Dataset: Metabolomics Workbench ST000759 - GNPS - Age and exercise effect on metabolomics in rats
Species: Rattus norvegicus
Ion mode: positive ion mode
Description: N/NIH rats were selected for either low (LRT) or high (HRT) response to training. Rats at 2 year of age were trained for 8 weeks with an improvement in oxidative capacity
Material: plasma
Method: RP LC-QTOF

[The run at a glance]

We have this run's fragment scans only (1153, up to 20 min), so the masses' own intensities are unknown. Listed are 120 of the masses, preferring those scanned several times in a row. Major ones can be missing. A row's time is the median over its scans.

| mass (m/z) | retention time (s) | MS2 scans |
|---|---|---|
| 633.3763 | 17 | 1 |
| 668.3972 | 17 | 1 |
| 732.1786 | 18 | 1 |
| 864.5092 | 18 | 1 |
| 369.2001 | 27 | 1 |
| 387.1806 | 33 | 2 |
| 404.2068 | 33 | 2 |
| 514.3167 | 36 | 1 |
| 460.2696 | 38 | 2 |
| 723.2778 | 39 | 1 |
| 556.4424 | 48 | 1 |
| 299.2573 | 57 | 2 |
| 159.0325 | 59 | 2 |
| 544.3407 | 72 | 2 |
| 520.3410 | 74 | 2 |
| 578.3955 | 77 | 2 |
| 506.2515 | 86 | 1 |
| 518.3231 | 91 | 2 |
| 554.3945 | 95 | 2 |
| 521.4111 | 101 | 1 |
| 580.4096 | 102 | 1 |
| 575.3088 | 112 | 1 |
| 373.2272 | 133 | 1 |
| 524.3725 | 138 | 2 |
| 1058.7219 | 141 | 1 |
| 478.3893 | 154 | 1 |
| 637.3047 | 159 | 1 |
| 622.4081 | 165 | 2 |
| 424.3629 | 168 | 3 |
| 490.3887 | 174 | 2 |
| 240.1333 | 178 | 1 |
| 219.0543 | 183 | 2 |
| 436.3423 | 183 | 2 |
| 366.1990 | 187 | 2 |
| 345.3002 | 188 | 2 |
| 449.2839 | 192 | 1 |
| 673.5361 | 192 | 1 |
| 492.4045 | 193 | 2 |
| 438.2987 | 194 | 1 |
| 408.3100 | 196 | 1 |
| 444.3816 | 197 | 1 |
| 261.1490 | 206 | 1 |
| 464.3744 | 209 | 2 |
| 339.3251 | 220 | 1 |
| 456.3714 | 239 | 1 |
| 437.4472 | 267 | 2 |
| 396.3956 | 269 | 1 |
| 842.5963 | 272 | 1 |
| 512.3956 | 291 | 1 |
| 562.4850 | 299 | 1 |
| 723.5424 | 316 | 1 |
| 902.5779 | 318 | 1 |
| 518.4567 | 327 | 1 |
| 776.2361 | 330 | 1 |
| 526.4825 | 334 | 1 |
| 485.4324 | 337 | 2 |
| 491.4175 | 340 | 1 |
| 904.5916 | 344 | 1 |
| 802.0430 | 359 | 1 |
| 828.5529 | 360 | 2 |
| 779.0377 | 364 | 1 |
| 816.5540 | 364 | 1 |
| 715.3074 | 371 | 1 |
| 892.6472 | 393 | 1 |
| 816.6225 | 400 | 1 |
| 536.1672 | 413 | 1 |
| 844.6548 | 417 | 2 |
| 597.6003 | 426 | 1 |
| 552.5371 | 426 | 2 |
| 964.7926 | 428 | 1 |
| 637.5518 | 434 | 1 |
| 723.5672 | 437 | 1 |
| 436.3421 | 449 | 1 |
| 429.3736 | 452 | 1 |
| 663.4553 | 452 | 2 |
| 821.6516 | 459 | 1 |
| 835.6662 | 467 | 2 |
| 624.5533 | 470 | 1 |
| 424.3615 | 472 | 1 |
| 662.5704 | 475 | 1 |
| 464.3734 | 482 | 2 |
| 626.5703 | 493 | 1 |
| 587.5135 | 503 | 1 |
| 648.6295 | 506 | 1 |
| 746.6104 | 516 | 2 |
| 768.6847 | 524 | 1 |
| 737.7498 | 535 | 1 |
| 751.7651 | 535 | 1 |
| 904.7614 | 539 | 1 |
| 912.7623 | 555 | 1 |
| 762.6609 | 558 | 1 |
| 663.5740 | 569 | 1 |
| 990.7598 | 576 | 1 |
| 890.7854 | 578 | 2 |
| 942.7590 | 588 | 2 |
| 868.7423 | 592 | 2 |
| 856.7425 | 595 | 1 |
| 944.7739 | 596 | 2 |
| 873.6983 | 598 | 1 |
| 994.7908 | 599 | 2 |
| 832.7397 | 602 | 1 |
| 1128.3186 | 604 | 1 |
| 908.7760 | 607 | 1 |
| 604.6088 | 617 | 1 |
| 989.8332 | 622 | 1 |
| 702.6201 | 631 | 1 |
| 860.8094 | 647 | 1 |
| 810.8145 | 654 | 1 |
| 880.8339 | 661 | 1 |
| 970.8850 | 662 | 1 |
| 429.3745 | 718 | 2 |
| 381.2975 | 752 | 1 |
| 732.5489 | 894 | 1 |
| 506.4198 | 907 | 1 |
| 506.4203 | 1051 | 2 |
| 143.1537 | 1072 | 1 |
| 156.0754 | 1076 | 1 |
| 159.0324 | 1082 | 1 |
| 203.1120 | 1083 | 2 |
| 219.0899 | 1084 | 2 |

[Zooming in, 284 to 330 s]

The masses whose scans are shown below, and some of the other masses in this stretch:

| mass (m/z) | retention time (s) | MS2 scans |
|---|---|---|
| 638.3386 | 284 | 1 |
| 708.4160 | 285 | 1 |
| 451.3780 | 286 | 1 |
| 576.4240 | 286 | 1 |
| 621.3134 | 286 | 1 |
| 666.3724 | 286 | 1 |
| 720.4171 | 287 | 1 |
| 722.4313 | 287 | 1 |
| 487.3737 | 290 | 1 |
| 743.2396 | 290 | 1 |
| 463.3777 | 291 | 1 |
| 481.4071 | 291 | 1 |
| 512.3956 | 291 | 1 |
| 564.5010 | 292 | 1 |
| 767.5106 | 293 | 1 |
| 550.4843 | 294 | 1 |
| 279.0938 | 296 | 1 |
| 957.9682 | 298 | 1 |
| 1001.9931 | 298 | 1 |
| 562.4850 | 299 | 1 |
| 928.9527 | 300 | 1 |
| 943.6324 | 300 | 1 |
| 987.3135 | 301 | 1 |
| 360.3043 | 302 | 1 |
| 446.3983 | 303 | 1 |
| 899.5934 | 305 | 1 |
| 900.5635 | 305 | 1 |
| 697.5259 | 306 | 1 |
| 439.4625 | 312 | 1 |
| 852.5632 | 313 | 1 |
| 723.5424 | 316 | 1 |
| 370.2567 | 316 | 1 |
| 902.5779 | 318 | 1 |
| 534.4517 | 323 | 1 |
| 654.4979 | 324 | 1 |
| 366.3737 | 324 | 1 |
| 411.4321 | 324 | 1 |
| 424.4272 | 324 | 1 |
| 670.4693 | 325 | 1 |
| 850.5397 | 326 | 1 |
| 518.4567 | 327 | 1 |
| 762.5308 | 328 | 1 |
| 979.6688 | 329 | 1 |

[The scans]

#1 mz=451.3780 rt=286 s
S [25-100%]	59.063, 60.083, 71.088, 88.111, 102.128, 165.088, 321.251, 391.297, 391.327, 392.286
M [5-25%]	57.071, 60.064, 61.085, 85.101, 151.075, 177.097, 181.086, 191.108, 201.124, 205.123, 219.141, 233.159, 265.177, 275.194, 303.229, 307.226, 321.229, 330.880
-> By mass alone: 102.128 C6H16N+, 88.111 C5H14N+, 85.101 C6H13+, 57.071 C4H9+.

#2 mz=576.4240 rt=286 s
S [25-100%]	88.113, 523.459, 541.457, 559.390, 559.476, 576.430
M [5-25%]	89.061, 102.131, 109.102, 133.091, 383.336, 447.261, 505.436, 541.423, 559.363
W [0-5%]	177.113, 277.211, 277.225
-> By mass alone: 109.102 C8H13+, 88.113 C5H14N+.

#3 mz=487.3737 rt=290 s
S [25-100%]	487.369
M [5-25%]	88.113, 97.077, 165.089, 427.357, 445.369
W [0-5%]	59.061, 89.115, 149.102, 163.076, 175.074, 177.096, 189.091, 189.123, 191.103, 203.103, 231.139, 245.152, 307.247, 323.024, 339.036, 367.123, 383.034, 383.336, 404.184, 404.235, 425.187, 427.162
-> By mass alone: 97.077 C5H9N2+, 88.113 C5H14N+.

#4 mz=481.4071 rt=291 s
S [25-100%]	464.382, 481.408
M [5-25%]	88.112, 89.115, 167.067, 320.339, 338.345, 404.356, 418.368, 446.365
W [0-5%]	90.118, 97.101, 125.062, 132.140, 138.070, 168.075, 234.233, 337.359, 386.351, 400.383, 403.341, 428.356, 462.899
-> Losses from the precursor: NH3 to 464.382. By mass alone: 88.112 C5H14N+.

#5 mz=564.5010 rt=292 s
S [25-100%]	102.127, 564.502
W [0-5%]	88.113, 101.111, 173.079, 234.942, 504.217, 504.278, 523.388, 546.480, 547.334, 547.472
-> Candidate ion formulas, none certain: C35H66NO4+, score 0.85. Assuming C35H66NO4+: assigned ions: 547.472 C35H63O4+, 173.079 C8H13O4+.

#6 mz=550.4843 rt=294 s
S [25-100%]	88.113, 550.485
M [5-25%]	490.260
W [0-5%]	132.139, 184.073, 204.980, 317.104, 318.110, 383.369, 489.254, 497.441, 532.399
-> Candidate ion formulas, none certain: C34H64NO4+, score 0.46. By mass alone: 88.113 C5H14N+.

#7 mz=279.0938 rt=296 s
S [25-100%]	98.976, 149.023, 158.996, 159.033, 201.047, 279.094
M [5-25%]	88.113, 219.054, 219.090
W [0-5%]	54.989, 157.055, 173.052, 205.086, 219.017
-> Reads as metal adduct ion. Confidence 0.62.

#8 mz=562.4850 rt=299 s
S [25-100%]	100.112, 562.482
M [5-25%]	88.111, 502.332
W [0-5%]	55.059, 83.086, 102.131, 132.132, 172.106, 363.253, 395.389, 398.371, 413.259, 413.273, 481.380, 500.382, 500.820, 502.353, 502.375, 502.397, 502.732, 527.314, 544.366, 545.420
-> Candidate ion formulas, none certain: C35H64NO4+, score 0.17. By mass alone: 100.112 C6H14N+, 88.111 C5H14N+, 83.086 C6H11+.

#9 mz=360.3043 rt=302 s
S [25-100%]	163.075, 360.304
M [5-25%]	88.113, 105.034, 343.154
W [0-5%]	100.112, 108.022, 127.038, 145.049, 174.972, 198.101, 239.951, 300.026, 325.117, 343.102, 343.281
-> Candidate ion formulas, none certain: C22H38N3O+, score 0.30. By mass alone: 88.113 C5H14N+.

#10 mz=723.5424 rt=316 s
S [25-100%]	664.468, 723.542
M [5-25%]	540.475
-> A weak lead: SM 34:2;O2, C39H77N2O6P, [M+Na]+. Confidence 0.56.

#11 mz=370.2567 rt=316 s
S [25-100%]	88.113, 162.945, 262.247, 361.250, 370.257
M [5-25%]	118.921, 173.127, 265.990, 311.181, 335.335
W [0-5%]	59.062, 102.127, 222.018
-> Losses from the precursor: C3H9N to 311.181. By mass alone: 102.127 C6H16N+, 88.113 C5H14N+.

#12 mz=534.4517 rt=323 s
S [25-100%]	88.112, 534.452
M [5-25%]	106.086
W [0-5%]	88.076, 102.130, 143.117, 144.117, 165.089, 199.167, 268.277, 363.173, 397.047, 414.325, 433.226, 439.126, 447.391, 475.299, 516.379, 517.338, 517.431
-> By mass alone: 106.086 C4H12NO2+, 88.112 C5H14N+.

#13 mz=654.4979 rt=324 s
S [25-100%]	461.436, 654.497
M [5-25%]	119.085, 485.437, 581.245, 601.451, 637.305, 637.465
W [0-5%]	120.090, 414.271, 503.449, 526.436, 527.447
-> Ion C37H68NO8+, likely [M+NH4]+ of C37H64O8; structure open. Confidence 0.76.

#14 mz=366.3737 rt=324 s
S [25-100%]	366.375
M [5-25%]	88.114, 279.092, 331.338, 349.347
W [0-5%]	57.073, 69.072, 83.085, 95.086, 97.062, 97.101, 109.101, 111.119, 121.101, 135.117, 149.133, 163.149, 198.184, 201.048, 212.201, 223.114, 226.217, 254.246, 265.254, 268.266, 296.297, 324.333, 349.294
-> Losses from the precursor: NH3 to 349.347. By mass alone: 149.133 C11H17+, 135.117 C10H15+, 121.101 C9H13+, 97.101 C7H13+, 83.085 C6H11+.

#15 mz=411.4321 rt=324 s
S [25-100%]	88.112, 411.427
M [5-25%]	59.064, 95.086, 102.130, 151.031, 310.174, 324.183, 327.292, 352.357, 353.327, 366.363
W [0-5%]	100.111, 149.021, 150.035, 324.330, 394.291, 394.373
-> Candidate ion formulas, none certain: C26H55N2O+, score 0.14. Losses from the precursor: C3H9N to 352.357. By mass alone: 100.111 C6H14N+, 95.086 C7H11+, 88.112 C5H14N+.

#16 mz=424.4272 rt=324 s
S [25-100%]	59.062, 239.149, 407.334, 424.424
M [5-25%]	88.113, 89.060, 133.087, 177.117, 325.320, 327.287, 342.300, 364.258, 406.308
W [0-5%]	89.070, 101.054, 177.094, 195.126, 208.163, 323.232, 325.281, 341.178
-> By mass alone: 89.060 C4H9O2+, 88.113 C5H14N+.

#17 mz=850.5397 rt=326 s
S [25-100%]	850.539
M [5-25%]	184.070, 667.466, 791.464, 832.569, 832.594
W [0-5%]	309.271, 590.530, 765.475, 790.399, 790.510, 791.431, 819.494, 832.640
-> Fragment formulas: 819.494 C47H73NaO8P+, 791.464 C45H69NaO8P+. Ion C48H78NNaO8P+, likely [M+Na]+ of C48H78NO8P; structure open. Confidence 0.83. Likely class: Glycerophospholipids.

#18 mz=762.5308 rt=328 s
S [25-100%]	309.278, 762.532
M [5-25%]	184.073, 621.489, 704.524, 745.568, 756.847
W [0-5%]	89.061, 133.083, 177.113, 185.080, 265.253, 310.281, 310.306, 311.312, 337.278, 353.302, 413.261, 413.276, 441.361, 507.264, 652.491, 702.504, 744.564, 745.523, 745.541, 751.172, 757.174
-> Probably PS 34:1, C40H76NO10P, as [M+H]+. Confidence 0.70.

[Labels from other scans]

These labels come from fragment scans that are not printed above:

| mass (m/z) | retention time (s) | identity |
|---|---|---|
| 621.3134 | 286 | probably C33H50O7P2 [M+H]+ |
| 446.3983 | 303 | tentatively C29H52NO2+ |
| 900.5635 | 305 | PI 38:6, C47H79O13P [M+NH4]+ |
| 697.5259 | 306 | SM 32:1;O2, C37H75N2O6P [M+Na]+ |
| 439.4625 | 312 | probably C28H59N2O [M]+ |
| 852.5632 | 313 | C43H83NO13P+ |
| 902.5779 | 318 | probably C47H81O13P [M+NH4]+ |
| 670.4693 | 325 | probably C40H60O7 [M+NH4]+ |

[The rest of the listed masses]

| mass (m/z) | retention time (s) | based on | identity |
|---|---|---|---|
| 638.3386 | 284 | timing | probably [M+NH4]+ of the molecule that gives 621.3134 (C33H50O7P2) |
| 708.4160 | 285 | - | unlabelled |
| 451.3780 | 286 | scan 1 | unlabelled |
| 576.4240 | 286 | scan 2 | unlabelled |
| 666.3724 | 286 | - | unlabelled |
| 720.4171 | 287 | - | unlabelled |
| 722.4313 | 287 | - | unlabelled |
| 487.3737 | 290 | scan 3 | unlabelled |
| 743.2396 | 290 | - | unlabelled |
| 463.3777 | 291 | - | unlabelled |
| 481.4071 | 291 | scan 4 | unlabelled |
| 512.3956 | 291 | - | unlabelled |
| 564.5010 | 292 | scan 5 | unlabelled |
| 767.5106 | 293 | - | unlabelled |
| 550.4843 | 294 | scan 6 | unlabelled |
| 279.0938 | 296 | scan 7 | probably a metal adduct ion |
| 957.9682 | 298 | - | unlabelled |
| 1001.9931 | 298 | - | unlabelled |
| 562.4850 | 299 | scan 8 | unlabelled |
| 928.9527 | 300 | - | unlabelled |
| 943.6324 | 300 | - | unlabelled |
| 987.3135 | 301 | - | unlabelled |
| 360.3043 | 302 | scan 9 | unlabelled |
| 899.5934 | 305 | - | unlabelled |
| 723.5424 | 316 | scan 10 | tentatively SM 34:2;O2, C39H77N2O6P [M+Na]+ |
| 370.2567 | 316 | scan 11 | unlabelled |
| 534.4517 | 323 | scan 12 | unlabelled |
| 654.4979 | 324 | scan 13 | probably C37H64O8 [M+NH4]+ |
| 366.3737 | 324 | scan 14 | unlabelled |
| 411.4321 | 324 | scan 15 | unlabelled |
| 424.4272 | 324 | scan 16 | unlabelled |
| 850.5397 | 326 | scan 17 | probably C48H78NO8P [M+Na]+ |
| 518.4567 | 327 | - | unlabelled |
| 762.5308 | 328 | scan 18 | likely PS 34:1, C40H76NO10P [M+H]+ |
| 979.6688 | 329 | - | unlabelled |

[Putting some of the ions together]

- At 286 s, 2 masses probably come from one molecule, C33H50O7P2: 621.3134 [M+H]+ and 638.3386 [M+NH4]+.